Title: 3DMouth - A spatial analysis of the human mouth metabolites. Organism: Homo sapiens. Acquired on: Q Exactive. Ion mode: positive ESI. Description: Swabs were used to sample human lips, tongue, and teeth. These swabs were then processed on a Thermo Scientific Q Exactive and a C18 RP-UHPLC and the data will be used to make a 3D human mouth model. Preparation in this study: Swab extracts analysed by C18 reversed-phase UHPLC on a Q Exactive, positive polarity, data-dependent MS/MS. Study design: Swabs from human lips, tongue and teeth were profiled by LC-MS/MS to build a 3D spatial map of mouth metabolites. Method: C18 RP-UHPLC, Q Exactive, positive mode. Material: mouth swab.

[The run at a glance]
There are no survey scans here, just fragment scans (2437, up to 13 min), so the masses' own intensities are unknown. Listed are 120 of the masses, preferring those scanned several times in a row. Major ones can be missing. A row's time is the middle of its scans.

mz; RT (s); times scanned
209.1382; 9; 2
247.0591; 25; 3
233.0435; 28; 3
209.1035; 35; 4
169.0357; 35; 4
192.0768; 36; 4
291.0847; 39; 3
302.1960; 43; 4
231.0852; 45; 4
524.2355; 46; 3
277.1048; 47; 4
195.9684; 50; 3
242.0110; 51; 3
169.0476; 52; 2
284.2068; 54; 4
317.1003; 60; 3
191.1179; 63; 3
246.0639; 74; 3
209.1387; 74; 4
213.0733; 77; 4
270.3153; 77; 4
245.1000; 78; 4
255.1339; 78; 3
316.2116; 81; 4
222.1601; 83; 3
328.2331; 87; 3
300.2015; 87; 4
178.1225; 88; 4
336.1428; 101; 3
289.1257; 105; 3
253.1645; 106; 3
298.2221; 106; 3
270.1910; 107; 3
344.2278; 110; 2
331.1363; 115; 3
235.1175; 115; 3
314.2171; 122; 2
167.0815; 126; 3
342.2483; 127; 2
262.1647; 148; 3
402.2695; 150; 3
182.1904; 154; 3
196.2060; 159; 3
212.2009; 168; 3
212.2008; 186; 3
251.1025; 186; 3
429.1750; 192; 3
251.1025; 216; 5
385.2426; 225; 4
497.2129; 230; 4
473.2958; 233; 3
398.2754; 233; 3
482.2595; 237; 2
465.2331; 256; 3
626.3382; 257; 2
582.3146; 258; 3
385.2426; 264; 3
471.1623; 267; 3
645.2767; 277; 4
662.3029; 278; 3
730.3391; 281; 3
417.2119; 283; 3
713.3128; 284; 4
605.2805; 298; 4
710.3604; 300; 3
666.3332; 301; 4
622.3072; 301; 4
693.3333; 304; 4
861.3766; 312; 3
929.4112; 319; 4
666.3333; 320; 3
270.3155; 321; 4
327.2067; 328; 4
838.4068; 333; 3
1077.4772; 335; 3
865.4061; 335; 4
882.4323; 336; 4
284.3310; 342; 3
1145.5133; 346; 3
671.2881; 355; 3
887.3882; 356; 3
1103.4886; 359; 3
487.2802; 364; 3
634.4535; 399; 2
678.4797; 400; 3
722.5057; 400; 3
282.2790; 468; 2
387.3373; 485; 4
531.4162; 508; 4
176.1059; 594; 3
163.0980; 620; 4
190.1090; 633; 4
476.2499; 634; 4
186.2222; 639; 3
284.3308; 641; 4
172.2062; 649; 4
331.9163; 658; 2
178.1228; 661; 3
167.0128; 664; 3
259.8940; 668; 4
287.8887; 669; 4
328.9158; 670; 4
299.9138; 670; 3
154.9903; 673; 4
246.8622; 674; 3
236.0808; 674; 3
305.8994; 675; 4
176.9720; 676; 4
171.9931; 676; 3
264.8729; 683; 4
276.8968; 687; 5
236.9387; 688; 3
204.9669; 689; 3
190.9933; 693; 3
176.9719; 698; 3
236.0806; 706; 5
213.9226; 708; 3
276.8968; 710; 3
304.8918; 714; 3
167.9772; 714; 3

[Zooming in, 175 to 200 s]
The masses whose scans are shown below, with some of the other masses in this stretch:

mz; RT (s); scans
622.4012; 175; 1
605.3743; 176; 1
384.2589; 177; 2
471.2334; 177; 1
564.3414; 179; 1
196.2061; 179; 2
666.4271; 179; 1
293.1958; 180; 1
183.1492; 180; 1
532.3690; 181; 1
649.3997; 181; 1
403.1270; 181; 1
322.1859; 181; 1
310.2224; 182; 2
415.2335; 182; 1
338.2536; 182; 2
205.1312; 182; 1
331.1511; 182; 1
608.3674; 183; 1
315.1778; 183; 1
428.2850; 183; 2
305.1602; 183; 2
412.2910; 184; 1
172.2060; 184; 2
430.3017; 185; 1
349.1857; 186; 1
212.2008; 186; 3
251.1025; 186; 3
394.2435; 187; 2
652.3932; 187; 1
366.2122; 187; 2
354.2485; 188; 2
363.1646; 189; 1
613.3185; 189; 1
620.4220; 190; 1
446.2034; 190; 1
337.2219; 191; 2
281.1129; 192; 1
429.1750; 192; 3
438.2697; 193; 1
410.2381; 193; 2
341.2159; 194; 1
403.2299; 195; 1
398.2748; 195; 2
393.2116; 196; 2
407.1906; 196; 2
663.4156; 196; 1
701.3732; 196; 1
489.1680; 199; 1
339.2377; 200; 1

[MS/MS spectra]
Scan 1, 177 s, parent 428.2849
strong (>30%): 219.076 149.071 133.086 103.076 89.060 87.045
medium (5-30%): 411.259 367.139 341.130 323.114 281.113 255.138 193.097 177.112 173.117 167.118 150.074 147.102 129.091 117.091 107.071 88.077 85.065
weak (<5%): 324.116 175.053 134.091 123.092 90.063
Best ion formula, uncertain: C19H42NO9+. Confidence 0.89.
Assigned peaks: m/z 85.065 C5H9O+; m/z 87.045 C4H7O2+; m/z 89.060 C4H9O2+; m/z 103.076 C5H11O2+; m/z 107.071 C4H11O3+; m/z 117.091 C6H13O2+; m/z 129.091 C7H13O2+; m/z 147.102 C7H15O3+; m/z 173.117 C9H17O3+; m/z 177.112 C8H17O4+; m/z 411.259 C19H39O9+ (NH3 lost)

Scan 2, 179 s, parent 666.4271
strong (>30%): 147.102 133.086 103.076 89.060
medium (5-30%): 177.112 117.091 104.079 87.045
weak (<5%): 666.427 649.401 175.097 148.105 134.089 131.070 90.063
[M+NH4]+ of C29H60O15, probably COCCOCCOCCOCCOCCOCCOCCOCCOCCOCCOCCOCCOCCOCCO. Confidence 0.72. Likely class: Organooxygen compounds.
Assigned peaks: m/z 87.045 C4H7O2+; m/z 89.060 C4H9O2+; m/z 103.076 C5H11O2+; m/z 117.091 C6H13O2+; m/z 131.070 C6H11O3+; m/z 147.102 C7H15O3+; m/z 177.112 C8H17O4+; m/z 666.427 C29H64NO15+ precursor
Candidates for C29H60O15 [M+NH4]+, with the chance of each: COCCOCCOCCOCCOCCOCCOCCOCCOCCOCCOCCOCCOCCOCCO (0.72); something else (0.28)

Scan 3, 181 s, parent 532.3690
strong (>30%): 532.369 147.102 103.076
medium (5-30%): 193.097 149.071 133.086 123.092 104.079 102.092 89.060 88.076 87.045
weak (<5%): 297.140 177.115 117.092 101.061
Best ion formula, uncertain: C24H54NO11+. Confidence 0.54.
Assigned peaks: m/z 87.045 C4H7O2+; m/z 89.060 C4H9O2+; m/z 103.076 C5H11O2+; m/z 147.102 C7H15O3+; m/z 532.369 C24H54NO11+ precursor
Candidates for C24H50O11 [M+NH4]+, with the chance of each: COCCOCCOCCOCCOCCOCCOCCOCCOCCOCCOC(C)C (0.38); something else (0.62)

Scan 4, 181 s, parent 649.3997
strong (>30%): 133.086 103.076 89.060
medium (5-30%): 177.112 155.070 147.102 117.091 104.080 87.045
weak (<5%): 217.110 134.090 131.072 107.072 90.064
Comes out with scan 2, and the two masses fit one molecule, C29H60O15, as [M+NH4]+ there and [M+H]+ here. [M+H]+ of C29H60O15; a weak lead is COCCOCCOCCOCCOCCOCCOCCOCCOCCOCCOCCOCCOCCOCCO or something close to it. Confidence 0.52.
Assigned peaks: m/z 87.045 C4H7O2+; m/z 89.060 C4H9O2+; m/z 103.076 C5H11O2+; m/z 107.072 C4H11O3+; m/z 117.091 C6H13O2+; m/z 147.102 C7H15O3+; m/z 177.112 C8H17O4+
Candidates for C29H60O15 [M+H]+, with the chance of each: COCCOCCOCCOCCOCCOCCOCCOCCOCCOCCOCCOCCOCCOCCO (0.40); something else (0.60)

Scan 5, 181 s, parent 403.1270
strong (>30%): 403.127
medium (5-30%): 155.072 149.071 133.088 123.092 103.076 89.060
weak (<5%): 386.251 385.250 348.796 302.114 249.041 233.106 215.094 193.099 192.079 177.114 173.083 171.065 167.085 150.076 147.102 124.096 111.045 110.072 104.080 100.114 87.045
Best ion formula, uncertain: C18H24KN2O6+. Another ion of the same compound would help confirm this. Confidence 0.53.
Assigned peaks: m/z 87.045 C4H7O2+; m/z 89.060 C4H9O2+; m/z 100.114 C6H14N+; m/z 103.076 C5H11O2+; m/z 111.045 C6H7O2+; m/z 123.092 C7H11N2+; m/z 147.102 C7H15O3+; m/z 149.071 C8H9N2O+; m/z 171.065 C8H11O4+; m/z 177.114 C8H17O4+; m/z 192.079 C9H15KNO+; m/z 233.106 C11H18KN2O+ (C7H6O5 lost); m/z 249.041 C12H9O6+ (C6H15KN2 lost); m/z 302.114 C15H21KNO3+ (C3H3NO3 lost); m/z 403.127 C18H24KN2O6+ precursor

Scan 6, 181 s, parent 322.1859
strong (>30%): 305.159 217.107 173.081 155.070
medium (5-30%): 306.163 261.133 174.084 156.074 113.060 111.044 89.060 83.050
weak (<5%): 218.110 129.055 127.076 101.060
[M+NH4]+ of C14H24O7; best candidate, uncertain: 1,4,7,10,13-pentaoxacyclononadecane-14,19-dione, O=C1CCCCC(=O)OCCOCCOCCOCCO1. Confidence 0.52.
Assigned peaks: m/z 83.050 C5H7O+; m/z 89.060 C4H9O2+; m/z 111.044 C6H7O2+; m/z 113.060 C6H9O2+; m/z 129.055 C6H9O3+ (C8H19NO4 lost); m/z 217.107 C10H17O5+ (C4H11NO2 lost); m/z 261.133 C12H21O6+ (C2H7NO lost); m/z 305.159 C14H25O7+ (NH3 lost)
Candidates for C14H24O7 [M+NH4]+, with the chance of each: 1,4,7,10,13-pentaoxacyclononadecane-14,19-dione, O=C1CCCCC(=O)OCCOCCOCCOCCO1 (0.52); something else (0.48)

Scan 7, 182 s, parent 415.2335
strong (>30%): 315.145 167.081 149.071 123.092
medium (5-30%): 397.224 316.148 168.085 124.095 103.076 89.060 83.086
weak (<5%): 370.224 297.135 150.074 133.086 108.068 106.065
Best ion formula, uncertain: C22H31N4O4+. Confidence 0.78.
Assigned peaks: m/z 83.086 C6H11+; m/z 103.076 C5H11O2+; m/z 123.092 C7H11N2+; m/z 149.071 C8H9N2O+; m/z 167.081 C8H11N2O2+; m/z 297.135 C16H17N4O2+ (C6H14O2 lost); m/z 315.145 C16H19N4O3+ (C6H12O lost); m/z 397.224 C22H29N4O3+ (H2O lost)

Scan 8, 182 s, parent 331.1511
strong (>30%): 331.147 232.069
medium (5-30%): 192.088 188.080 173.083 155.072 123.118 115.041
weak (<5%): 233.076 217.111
Best ion formula, uncertain: C14H28KO6+. Another ion of the same compound would help confirm this.

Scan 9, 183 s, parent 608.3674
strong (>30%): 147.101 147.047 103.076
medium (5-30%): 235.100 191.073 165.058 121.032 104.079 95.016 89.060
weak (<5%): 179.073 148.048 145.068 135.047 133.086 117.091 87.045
Best ion formula, uncertain: C26H58NO12S+. Confidence 0.85.
Assigned peaks: m/z 89.060 C4H9O2+; m/z 95.016 C2H7O2S+; m/z 103.076 C5H11O2+; m/z 117.091 C6H13O2+; m/z 121.032 C4H9O2S+; m/z 147.047 C6H11O2S+; m/z 147.101 C7H15O3+; m/z 165.058 C6H13O3S+; m/z 191.073 C8H15O3S+; m/z 235.100 C10H19O4S+

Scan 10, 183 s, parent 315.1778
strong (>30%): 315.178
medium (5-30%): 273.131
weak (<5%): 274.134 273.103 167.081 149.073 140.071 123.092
The ion is C14H28NaO6+. Another ion of the same compound would help confirm this.

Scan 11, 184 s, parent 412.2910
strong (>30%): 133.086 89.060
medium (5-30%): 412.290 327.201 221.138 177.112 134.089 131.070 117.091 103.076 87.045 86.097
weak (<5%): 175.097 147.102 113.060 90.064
Best ion formula, uncertain: C19H42NO8+. Confidence 0.76.
Assigned peaks: m/z 87.045 C4H7O2+; m/z 89.060 C4H9O2+; m/z 103.076 C5H11O2+; m/z 113.060 C6H9O2+; m/z 117.091 C6H13O2+; m/z 131.070 C6H11O3+; m/z 147.102 C7H15O3+; m/z 175.097 C8H15O4+; m/z 177.112 C8H17O4+; m/z 221.138 C10H21O5+ (C9H21NO3 lost); m/z 327.201 C14H31O8+ (C5H11N lost); m/z 412.290 C19H42NO8+ precursor

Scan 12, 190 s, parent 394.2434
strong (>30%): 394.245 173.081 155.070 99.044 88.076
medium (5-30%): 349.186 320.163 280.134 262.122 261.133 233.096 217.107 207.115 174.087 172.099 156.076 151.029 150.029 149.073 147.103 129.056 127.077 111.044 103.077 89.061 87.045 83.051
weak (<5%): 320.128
Best ion formula, uncertain: C18H36NO8+. This scan alone may not settle the call. Confidence 0.76.
Assigned peaks: m/z 83.051 C5H7O+; m/z 87.045 C4H7O2+; m/z 88.076 C4H10NO+; m/z 89.061 C4H9O2+; m/z 99.044 C5H7O2+; m/z 103.077 C5H11O2+; m/z 111.044 C6H7O2+; m/z 127.077 C7H11O2+; m/z 129.056 C6H9O3+; m/z 147.103 C7H15O3+; m/z 172.099 C8H14NO3+; m/z 217.107 C10H17O5+ (C8H19NO3 lost); m/z 261.133 C12H21O6+ (C6H15NO2 lost); m/z 349.186 C16H29O8+ (C2H7N lost); m/z 394.245 C18H36NO8+ precursor

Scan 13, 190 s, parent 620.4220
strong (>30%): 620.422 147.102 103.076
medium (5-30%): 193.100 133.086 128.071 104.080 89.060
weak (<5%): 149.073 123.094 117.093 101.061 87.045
C28H62NO13+; most likely C28H58O13 as [M+NH4]+. No structure assigned. Confidence 0.78. Likely class: Organooxygen compounds.
Assigned peaks: m/z 87.045 C4H7O2+; m/z 89.060 C4H9O2+; m/z 103.076 C5H11O2+; m/z 147.102 C7H15O3+; m/z 193.100 C15H13+; m/z 620.422 C28H62NO13+ precursor

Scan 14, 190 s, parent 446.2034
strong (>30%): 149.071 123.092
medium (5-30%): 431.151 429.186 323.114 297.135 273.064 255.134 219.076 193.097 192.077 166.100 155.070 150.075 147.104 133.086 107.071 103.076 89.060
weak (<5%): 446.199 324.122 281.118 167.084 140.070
C21H28N5O6+; most likely C21H27N5O6 as [M+H]+. No structure assigned. Confidence 0.83.
Assigned peaks: m/z 103.076 C5H11O2+; m/z 107.071 C4H11O3+; m/z 123.092 C7H11N2+; m/z 149.071 C8H9N2O+; m/z 192.077 C9H10N3O2+; m/z 193.097 C10H13N2O2+; m/z 219.076 C11H11N2O3+; m/z 255.134 C12H19N2O4+ (C9H9N3O2 lost)

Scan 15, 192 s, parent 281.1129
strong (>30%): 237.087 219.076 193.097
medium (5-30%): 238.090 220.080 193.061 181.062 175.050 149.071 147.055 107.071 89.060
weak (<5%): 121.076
Best ion formula, uncertain: C13H17N2O5+. This scan alone may not settle the call. Confidence 0.78.
Assigned peaks: m/z 89.060 C4H9O2+ (C9H8N2O3 lost); m/z 107.071 C4H11O3+ (C9H6N2O2 lost); m/z 147.055 C8H7N2O+ (C5H10O4 lost); m/z 149.071 C8H9N2O+ (C5H8O4 lost); m/z 175.050 C9H7N2O2+ (C4H10O3 lost); m/z 181.062 C8H9N2O3+ (C5H8O2 lost); m/z 193.061 C9H9N2O3+ (C4H8O2 lost); m/z 193.097 C10H13N2O2+ (C3H4O3 lost); m/z 219.076 C11H11N2O3+ (C2H6O2 lost); m/z 237.087 C11H13N2O4+ (C2H4O lost)
Candidates, with the chance of each: Cc1ccc(NC(=O)OCCO)cc1NC(=O)OCCO as [M+H-H2O]+ (0.24); C=COC(=O)Nc1cc(NC(=O)OCCO)ccc1C as [M+H]+ (in silico) (0.03); something else (0.73)

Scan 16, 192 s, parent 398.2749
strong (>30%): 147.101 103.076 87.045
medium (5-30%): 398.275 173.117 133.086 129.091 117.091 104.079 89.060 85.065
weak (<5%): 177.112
[M+NH4]+ of C18H36O8; best candidate, uncertain: C=CCOCCOCCOCCOCCOCCOCCOCCOC. Confidence 0.69. Likely class: Organooxygen compounds.
Assigned peaks: m/z 85.065 C5H9O+; m/z 87.045 C4H7O2+; m/z 89.060 C4H9O2+; m/z 103.076 C5H11O2+; m/z 117.091 C6H13O2+; m/z 129.091 C7H13O2+; m/z 147.101 C7H15O3+; m/z 173.117 C9H17O3+; m/z 398.275 C18H40NO8+ precursor
Candidates for C18H36O8 [M+NH4]+, with the chance of each: C=CCOCCOCCOCCOCCOCCOCCOCCOC (0.69); something else (0.31)

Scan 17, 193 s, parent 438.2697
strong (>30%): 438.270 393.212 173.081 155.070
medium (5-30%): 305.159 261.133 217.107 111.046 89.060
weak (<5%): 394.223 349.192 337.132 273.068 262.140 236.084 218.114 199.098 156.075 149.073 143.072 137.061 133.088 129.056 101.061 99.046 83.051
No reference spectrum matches. Ranked ion formulas (unconfirmed): C20H40NO9+, score 0.37. Mass differences fit C2H7N to 393.212. Small ions: 111.046 C6H7O2+, 99.046 C5H7O2+, 89.060 C4H9O2+.

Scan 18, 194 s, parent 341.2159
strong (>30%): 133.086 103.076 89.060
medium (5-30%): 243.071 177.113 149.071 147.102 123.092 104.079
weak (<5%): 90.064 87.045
[M+H]+ of C15H32O8; a weak lead is COCCOCCOCCOCCOCCOCCOCCO or something close to it. Confidence 0.52. Likely class: Organooxygen compounds.
Assigned peaks: m/z 87.045 C4H7O2+; m/z 89.060 C4H9O2+; m/z 103.076 C5H11O2+; m/z 147.102 C7H15O3+ (C8H18O5 lost); m/z 177.113 C8H17O4+ (C7H16O4 lost)
Candidates for C15H32O8 [M+H]+, with the chance of each: COCCOCCOCCOCCOCCOCCOCCO (0.49); something else (0.51)

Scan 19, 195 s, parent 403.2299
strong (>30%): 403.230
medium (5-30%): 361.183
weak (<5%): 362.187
Appears at about the same time as scan 16, and the two masses fit one molecule, C18H36O8, as [M+NH4]+ there and [M+Na]+ here. That would make the ion C18H36NaO8+.
Assigned peaks: m/z 361.183 C15H30NaO8+ (C3H6 lost); m/z 403.230 C18H36NaO8+ precursor

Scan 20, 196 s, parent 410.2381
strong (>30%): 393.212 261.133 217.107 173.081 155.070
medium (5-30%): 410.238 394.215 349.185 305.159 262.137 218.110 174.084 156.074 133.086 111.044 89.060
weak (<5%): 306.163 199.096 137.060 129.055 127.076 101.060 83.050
C18H36NO9+; most likely C18H32O9 as [M+NH4]+. No structure assigned. Confidence 0.89.
Assigned peaks: m/z 83.050 C5H7O+; m/z 89.060 C4H9O2+; m/z 111.044 C6H7O2+; m/z 129.055 C6H9O3+; m/z 137.060 C8H9O2+; m/z 199.096 C10H15O4+; m/z 217.107 C10H17O5+ (C8H19NO4 lost); m/z 261.133 C12H21O6+ (C6H15NO3 lost); m/z 305.159 C14H25O7+ (C4H11NO2 lost); m/z 349.185 C16H29O8+ (C2H7NO lost); m/z 393.212 C18H33O9+ (NH3 lost); m/z 410.238 C18H36NO9+ precursor
Candidates for C18H32O9 [M+NH4]+, with the chance of each: O=C1CCCCC(=O)OCCOCCOCCOCCOCCOCCO1 (in silico) (0.12); something else (0.88)

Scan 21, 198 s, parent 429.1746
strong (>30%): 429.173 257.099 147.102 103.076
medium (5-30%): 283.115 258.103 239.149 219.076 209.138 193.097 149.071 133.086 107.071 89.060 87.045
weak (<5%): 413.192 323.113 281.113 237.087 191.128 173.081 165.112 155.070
C18H30NaO10+; most likely C18H30O10 as [M+Na]+. No structure assigned. Confidence 0.90. Likely class: Carboxylic acids and derivatives. This scan alone may not settle the call.
Assigned peaks: m/z 87.045 C4H7O2+; m/z 89.060 C4H9O2+; m/z 103.076 C5H11O2+; m/z 107.071 C4H11O3+; m/z 147.102 C7H15O3+; m/z 165.112 C7H17O4+; m/z 209.138 C9H21O5+; m/z 239.149 C10H23O6+ (C8H7NaO4 lost); m/z 257.099 C10H18NaO6+ (C8H12O4 lost); m/z 283.115 C12H20NaO6+ (C6H10O4 lost); m/z 429.173 C18H30NaO10+ precursor
Candidates for C18H30O10 [M+Na]+, with the chance of each: O=C(O)CCCCC(=O)OCCOCCOCCOC(=O)CCCCC(=O)O (0.34); something else (0.66)

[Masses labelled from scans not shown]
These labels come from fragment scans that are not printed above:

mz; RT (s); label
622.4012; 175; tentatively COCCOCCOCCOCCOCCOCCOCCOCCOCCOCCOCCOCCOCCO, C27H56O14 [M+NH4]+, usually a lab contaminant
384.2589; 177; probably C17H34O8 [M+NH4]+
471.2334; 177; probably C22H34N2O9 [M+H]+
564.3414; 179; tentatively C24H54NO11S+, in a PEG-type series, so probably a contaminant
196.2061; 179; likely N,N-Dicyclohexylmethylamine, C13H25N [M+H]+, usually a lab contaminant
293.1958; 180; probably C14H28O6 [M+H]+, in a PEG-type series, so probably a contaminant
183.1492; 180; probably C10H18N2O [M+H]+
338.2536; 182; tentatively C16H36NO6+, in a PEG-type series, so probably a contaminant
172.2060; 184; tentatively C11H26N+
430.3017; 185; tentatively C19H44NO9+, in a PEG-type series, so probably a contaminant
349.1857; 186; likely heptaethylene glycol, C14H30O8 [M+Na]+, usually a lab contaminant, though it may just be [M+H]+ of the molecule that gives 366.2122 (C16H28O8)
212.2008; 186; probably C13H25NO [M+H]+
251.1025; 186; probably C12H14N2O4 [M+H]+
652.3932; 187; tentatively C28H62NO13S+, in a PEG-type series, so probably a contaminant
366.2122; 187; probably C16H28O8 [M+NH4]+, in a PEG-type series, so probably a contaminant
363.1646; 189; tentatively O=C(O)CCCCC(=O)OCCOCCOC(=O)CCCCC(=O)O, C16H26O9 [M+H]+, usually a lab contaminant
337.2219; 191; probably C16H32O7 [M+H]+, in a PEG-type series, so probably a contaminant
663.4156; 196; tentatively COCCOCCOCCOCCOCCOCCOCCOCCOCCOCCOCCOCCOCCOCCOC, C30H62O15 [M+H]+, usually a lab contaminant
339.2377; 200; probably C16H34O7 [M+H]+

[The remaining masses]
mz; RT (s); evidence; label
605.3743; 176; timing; probably [M+H]+ of the molecule that gives 622.4012 (tentatively COCCOCCOCCOCCOCCOCCOCCOCCOCCOCCOCCOCCOCCO), usually a lab contaminant
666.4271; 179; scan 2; likely COCCOCCOCCOCCOCCOCCOCCOCCOCCOCCOCCOCCOCCOCCO, C29H60O15 [M+NH4]+, usually a lab contaminant
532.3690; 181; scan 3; tentatively C24H54NO11+
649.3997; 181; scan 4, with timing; probably [M+H]+ of the molecule that gives 666.4271 (likely COCCOCCOCCOCCOCCOCCOCCOCCOCCOCCOCCOCCOCCOCCO), usually a lab contaminant
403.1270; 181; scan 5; tentatively C18H24KN2O6+
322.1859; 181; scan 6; tentatively 1,4,7,10,13-pentaoxacyclononadecane-14,19-dione, C14H24O7 [M+NH4]+, usually a lab contaminant
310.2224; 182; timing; probably [M+NH4]+ of the molecule that gives 293.1958 (C14H28O6), in a PEG-type series, so probably a contaminant
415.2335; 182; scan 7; tentatively C22H31N4O4+
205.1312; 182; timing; probably [M+Na]+ of the molecule that gives 183.1492 (C10H18N2O)
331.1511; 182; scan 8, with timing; probably [M+K]+ of the molecule that gives 293.1958 (C14H28O6), in a PEG-type series, so probably a contaminant
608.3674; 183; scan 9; tentatively C26H58NO12S+, in a PEG-type series, so probably a contaminant
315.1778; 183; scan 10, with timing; probably [M+Na]+ of the molecule that gives 293.1958 (C14H28O6), in a PEG-type series, so probably a contaminant
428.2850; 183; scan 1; tentatively C19H42NO9+
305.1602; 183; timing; probably [M+H]+ of the molecule that gives 322.1859 (C14H24O7), usually a lab contaminant
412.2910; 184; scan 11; tentatively C19H42NO8+
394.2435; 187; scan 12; tentatively C18H36NO8+, in a PEG-type series, so probably a contaminant
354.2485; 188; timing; probably [M+NH4]+ of the molecule that gives 337.2219 (C16H32O7), in a PEG-type series, so probably a contaminant
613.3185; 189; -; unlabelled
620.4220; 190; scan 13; probably C28H58O13 [M+NH4]+
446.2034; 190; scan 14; probably C21H27N5O6 [M+H]+
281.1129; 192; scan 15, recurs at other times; tentatively C13H17N2O5+ (perhaps background, or a peak's tail)
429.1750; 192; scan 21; probably C18H30O10 [M+Na]+
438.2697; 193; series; likely an ethoxylated polymer, one of a series with steps of C2H4O
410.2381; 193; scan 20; probably C18H32O9 [M+NH4]+, in a PEG-type series, so probably a contaminant
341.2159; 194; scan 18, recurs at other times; tentatively COCCOCCOCCOCCOCCOCCOCCO or an isomer, C15H32O8 [M+H]+, usually a lab contaminant (perhaps background, or a peak's tail)
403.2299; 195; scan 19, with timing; probably [M+Na]+ of the molecule that gives 398.2748 (tentatively C=CCOCCOCCOCCOCCOCCOCCOCCOC), usually a lab contaminant
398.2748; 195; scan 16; tentatively C=CCOCCOCCOCCOCCOCCOCCOCCOC, C18H36O8 [M+NH4]+, usually a lab contaminant
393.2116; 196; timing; probably [M+H]+ of the molecule that gives 410.2381 (C18H32O9), in a PEG-type series, so probably a contaminant
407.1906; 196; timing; probably [M+H]+ of the molecule that gives 429.1750 (C18H30O10)
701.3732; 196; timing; probably [M+K]+ of the molecule that gives 663.4156 (C30H62O15), usually a lab contaminant
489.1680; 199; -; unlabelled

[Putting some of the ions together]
- At 175 s, 2 masses probably come from one molecule, tentatively COCCOCCOCCOCCOCCOCCOCCOCCOCCOCCOCCOCCOCCO (C27H56O14), usually a lab contaminant: 622.4012 [M+NH4]+ and 605.3743 [M+H]+.
- At 179 s, 2 masses probably come from one molecule, likely COCCOCCOCCOCCOCCOCCOCCOCCOCCOCCOCCOCCOCCOCCO (C29H60O15), usually a lab contaminant: 666.4271 [M+NH4]+ and 649.3997 [M+H]+.
- At 180 s, 4 masses probably come from one molecule, C14H28O6, in a PEG-type series, so probably a contaminant: 293.1958 [M+H]+, 315.1778 [M+Na]+, 310.2224 [M+NH4]+ and 331.1511 [M+K]+.
- At 180 s, 2 masses probably come from one molecule, C10H18N2O: 183.1492 [M+H]+ and 205.1312 [M+Na]+.
- At 181 s, 2 masses probably come from one molecule, tentatively 1,4,7,10,13-pentaoxacyclononadecane-14,19-dione (C14H24O7), usually a lab contaminant: 322.1859 [M+NH4]+ and 305.1602 [M+H]+.
- At 191 s, 2 masses probably come from one molecule, C16H32O7, in a PEG-type series, so probably a contaminant: 337.2219 [M+H]+ and 354.2485 [M+NH4]+.
- At 192 s, 2 masses probably come from one molecule, C18H30O10: 429.1750 [M+Na]+ and 407.1906 [M+H]+.
- At 193 s, 2 masses probably come from one molecule, C18H32O9, in a PEG-type series, so probably a contaminant: 410.2381 [M+NH4]+ and 393.2116 [M+H]+.
- At 195 s, 2 masses probably come from one molecule, tentatively C=CCOCCOCCOCCOCCOCCOCCOCCOC (C18H36O8), usually a lab contaminant: 398.2748 [M+NH4]+ and 403.2299 [M+Na]+.
- At 196 s, 2 masses probably come from one molecule, tentatively COCCOCCOCCOCCOCCOCCOCCOCCOCCOCCOCCOCCOCCOCCOC (C30H62O15), usually a lab contaminant: 663.4156 [M+H]+ and 701.3732 [M+K]+.